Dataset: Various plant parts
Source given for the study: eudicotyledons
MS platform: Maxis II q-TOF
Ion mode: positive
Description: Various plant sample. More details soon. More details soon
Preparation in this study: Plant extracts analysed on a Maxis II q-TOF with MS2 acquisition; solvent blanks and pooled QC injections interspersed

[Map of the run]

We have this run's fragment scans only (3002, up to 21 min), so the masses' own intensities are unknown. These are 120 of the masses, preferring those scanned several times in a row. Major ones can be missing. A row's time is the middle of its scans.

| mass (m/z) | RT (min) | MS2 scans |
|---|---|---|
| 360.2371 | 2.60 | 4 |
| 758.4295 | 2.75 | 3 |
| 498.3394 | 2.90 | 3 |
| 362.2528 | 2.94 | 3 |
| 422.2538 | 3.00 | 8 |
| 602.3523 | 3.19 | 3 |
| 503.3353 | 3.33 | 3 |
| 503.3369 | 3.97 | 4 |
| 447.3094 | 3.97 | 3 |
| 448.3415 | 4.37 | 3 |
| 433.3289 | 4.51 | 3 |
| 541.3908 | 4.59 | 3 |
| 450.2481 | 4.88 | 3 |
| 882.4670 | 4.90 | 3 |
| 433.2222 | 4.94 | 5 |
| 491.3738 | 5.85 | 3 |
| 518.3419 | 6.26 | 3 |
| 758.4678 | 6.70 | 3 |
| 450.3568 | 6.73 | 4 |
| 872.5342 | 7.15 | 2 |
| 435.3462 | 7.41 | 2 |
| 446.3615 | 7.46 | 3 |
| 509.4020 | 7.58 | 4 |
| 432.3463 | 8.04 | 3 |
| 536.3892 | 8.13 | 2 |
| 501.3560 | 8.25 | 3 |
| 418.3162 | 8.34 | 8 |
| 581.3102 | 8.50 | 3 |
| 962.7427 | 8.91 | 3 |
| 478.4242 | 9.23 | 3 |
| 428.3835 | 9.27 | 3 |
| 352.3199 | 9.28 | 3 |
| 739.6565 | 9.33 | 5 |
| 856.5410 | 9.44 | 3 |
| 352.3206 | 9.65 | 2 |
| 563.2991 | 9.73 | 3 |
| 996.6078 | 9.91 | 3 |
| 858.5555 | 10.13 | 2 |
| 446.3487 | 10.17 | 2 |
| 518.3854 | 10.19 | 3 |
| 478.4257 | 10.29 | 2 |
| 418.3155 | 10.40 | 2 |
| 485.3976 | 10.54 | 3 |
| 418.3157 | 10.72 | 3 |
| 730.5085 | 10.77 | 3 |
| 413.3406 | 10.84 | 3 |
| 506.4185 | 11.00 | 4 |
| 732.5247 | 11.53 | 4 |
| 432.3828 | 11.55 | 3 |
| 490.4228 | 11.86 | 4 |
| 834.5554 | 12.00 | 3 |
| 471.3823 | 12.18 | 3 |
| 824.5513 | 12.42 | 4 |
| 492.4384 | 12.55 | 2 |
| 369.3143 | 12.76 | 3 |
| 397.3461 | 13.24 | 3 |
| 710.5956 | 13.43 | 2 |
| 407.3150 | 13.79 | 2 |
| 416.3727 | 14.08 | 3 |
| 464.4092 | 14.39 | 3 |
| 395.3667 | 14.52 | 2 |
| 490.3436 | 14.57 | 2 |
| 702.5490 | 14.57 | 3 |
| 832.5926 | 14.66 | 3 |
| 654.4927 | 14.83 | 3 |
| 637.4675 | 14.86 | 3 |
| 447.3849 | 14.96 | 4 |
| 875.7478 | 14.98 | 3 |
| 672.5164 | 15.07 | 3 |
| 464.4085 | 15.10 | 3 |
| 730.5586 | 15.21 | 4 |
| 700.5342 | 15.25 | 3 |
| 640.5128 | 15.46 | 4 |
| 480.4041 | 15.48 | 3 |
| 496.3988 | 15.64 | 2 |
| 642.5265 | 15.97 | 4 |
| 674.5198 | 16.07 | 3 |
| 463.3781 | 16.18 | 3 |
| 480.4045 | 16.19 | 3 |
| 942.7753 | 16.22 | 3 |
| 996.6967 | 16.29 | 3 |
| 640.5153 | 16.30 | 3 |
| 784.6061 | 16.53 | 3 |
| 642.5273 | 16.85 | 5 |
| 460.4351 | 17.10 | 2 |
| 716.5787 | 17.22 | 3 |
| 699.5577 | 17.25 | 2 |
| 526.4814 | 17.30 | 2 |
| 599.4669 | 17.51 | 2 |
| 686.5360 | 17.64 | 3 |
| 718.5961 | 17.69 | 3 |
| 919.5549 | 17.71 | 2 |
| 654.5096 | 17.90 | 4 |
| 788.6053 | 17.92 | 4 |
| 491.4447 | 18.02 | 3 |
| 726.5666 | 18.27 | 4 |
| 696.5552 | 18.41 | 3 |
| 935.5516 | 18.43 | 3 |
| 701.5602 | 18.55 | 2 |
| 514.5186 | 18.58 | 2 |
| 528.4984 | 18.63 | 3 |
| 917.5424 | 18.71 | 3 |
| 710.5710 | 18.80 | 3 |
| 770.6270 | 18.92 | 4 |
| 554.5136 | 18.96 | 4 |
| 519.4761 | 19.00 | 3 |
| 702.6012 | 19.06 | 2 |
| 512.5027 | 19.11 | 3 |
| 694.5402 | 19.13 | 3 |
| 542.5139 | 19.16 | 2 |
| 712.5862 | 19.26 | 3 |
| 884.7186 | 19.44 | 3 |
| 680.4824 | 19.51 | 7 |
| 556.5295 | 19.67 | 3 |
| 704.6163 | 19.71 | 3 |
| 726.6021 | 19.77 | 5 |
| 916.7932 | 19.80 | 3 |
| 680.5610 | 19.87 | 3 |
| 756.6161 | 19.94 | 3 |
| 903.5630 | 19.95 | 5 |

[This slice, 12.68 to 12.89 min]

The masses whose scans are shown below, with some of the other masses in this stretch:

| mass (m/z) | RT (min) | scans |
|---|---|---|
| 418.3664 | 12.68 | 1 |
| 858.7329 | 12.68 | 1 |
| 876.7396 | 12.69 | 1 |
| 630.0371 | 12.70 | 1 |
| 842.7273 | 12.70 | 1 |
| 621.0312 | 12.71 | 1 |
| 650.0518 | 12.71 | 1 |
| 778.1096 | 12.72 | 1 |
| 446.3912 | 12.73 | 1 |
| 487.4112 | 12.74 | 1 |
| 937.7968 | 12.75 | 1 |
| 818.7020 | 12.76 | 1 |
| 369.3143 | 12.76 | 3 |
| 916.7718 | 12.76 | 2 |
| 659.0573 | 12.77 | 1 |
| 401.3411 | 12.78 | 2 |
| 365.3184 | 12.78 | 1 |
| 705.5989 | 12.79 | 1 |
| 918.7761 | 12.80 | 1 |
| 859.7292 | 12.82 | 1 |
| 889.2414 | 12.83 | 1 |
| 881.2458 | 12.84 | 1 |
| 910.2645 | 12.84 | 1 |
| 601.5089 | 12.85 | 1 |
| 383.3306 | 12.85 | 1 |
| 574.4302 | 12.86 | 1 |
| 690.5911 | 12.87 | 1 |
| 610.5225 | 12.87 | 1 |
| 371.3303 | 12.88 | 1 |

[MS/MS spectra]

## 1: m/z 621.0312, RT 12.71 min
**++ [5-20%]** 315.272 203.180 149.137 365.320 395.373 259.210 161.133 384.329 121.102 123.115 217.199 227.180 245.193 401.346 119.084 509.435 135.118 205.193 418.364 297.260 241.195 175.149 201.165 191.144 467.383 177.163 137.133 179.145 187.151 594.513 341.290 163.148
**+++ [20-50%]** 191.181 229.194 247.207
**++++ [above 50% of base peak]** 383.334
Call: Unassigned.

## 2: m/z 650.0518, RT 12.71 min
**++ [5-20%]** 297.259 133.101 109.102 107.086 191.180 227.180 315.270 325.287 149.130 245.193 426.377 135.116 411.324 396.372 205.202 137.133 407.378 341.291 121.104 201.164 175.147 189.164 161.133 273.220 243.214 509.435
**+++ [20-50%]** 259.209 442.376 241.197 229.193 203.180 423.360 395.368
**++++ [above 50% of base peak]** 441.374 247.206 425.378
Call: Low-mass fragments fit 137.133 C10H17+, 109.102 C8H13+, 107.086 C8H11+.

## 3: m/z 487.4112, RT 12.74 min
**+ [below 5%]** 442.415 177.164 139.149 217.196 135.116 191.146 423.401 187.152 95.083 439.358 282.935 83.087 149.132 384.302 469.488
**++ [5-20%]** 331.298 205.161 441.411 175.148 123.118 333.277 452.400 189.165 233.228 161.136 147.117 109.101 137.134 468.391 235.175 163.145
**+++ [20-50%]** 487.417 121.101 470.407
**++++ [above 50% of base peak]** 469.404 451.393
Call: Mass differences fit H2O to 469.404, 2 H2O to 451.393. Best ion formula, uncertain: C32H55O3+.

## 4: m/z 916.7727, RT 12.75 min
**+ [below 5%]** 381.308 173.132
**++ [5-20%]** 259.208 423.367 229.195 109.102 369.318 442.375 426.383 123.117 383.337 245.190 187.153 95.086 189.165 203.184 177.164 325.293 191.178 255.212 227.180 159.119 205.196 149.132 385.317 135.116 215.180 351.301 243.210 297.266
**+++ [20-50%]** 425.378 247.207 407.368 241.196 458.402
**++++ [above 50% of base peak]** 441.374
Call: Low-mass fragments fit 109.102 C8H13+, 95.086 C7H11+.

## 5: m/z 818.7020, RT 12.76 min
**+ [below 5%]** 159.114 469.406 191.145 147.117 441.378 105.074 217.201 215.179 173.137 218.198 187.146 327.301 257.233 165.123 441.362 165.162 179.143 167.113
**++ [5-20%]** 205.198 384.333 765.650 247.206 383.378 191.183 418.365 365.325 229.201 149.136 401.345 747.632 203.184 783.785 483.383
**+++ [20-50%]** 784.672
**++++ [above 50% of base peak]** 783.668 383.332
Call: Mass differences fit H2O + NH3 to 783.668. Best ion formula, uncertain: C54H92NO4+. Another ion of the same compound would help confirm this.

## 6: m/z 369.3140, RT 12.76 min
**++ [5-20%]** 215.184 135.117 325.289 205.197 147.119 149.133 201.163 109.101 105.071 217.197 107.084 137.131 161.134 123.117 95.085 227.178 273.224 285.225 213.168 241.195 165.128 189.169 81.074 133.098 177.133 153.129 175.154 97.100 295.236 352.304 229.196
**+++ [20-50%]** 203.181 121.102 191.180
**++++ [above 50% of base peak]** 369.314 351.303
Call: Best ion formula, uncertain: C26H41O+.

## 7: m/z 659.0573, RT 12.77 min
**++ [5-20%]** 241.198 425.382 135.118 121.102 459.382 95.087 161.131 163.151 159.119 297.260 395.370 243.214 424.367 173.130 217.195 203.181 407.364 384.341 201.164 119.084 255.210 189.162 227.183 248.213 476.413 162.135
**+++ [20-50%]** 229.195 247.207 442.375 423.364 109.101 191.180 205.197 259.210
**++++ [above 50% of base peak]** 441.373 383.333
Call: Low-mass fragments fit 95.087 C7H11+.

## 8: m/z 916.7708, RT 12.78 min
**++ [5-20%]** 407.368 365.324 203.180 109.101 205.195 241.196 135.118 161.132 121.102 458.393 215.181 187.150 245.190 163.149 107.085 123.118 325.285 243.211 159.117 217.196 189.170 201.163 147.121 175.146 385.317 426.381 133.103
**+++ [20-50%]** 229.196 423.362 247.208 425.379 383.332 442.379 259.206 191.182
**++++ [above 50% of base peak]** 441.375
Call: Unknown.

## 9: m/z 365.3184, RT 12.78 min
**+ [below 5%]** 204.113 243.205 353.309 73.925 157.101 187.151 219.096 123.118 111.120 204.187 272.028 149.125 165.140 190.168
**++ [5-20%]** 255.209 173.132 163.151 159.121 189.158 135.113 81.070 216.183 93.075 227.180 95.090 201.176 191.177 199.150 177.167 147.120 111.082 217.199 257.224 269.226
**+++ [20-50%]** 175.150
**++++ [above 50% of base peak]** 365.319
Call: Low-mass fragments fit 165.140 C10H17N2+, 81.070 C6H9+. Formula candidates: C27H41+ 0.23; C22H41N2O2+ 0.10.

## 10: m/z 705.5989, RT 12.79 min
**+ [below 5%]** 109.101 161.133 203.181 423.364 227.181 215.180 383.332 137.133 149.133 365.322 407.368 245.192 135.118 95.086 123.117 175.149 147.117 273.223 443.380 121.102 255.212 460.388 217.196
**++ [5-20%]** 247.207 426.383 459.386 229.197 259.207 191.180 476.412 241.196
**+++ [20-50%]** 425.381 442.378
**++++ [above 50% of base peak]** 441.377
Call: Best ion formula, uncertain: C44H81O6+. Another ion of the same compound would help confirm this. Some main peaks are unassigned, so the spectrum may be mixed.

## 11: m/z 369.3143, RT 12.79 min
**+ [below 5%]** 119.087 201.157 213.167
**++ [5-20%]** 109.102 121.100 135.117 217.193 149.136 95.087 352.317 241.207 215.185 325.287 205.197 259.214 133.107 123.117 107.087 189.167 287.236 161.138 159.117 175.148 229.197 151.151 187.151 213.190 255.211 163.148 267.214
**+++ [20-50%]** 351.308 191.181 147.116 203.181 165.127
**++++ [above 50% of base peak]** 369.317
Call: Peaks explained: 351.308 C26H39+, 203.181 C15H23+, 191.181 C14H23+. Best ion formula, uncertain: C26H41O+.

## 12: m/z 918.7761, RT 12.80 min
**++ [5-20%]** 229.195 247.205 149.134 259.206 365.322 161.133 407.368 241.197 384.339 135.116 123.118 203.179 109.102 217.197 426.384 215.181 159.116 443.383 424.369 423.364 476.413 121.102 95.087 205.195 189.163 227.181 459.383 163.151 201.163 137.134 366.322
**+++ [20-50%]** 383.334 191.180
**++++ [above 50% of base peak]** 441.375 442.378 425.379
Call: Low-mass fragments fit 109.102 C8H13+, 95.087 C7H11+.

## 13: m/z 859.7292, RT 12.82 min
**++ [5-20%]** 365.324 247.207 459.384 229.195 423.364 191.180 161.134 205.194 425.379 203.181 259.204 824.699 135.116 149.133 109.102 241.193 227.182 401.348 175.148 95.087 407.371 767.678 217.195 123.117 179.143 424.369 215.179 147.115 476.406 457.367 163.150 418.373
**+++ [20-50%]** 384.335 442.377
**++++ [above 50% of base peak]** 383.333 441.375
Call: Low-mass fragments fit 109.102 C8H13+, 95.087 C7H11+.

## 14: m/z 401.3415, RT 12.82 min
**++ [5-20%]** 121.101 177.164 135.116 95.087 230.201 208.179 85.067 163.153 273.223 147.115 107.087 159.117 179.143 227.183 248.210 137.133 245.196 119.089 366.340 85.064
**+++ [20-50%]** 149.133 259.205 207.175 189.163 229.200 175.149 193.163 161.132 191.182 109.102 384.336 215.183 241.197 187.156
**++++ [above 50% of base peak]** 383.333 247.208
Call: Mass differences fit H2O to 383.333. Low-mass fragments fit 137.133 C10H17+, 109.102 C8H13+, 107.087 C8H11+, 95.087 C7H11+. Formula candidates: C27H45O2+ 0.93.

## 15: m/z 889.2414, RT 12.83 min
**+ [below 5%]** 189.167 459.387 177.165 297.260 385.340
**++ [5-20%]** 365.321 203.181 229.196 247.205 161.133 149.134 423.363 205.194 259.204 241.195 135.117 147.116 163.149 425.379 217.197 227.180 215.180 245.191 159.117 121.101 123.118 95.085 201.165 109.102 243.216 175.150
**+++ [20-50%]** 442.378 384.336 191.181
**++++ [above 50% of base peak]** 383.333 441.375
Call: Low-mass fragments fit 109.102 C8H13+.

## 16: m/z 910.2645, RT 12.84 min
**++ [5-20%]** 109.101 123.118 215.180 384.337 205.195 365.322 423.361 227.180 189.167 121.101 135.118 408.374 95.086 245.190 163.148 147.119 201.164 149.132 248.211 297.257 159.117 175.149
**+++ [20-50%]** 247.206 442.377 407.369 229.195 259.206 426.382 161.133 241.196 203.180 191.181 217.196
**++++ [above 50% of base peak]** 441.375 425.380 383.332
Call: Low-mass fragments fit 109.101 C8H13+, 95.086 C7H11+.

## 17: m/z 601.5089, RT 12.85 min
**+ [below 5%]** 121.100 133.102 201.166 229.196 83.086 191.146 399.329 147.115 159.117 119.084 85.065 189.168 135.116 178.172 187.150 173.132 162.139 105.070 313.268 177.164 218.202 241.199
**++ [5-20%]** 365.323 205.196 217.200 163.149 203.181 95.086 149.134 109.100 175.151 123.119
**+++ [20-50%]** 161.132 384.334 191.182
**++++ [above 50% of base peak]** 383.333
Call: Low-mass fragments fit 95.086 C7H11+.

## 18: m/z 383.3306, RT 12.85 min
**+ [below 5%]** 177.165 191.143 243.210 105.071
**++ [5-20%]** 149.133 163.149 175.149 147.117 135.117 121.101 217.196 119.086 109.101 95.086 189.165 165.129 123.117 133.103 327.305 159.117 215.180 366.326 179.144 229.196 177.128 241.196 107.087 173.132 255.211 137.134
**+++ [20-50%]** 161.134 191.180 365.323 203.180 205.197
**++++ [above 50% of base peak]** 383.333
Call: The ion is C27H43O+.

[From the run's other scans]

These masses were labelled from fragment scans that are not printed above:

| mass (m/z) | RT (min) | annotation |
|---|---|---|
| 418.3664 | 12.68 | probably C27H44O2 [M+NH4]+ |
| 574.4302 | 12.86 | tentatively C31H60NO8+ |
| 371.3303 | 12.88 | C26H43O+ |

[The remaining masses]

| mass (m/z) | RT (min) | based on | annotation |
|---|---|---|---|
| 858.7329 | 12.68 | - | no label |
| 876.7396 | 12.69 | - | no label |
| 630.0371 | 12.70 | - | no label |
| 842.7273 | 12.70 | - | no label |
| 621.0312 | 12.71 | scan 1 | no label |
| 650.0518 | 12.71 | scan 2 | no label |
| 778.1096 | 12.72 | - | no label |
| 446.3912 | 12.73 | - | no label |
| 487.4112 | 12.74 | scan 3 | tentatively C32H55O3+ |
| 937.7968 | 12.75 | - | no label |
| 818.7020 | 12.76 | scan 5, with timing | probably [2M+NH4]+ of the molecule that gives 418.3664 (C27H44O2) |
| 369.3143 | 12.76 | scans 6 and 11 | tentatively C26H41O+ |
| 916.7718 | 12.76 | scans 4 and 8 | no label |
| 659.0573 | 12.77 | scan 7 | no label |
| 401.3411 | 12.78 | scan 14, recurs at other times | no label (perhaps background, or a peak's tail) |
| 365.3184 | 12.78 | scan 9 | no label |
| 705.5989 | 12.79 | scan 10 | tentatively C44H81O6+ (the spectrum may be mixed) |
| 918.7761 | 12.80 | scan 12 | no label |
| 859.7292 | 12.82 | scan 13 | no label |
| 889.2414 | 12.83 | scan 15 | no label |
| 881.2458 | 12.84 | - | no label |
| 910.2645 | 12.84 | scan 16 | no label |
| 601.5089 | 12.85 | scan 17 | no label |
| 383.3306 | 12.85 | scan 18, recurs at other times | C27H43O+ (perhaps background, or a peak's tail) |
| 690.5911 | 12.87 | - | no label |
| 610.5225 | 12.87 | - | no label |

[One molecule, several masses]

- At 12.68 min, 2 masses probably come from one molecule, C27H44O2: 418.3664 [M+NH4]+ and 818.7020 [2M+NH4]+.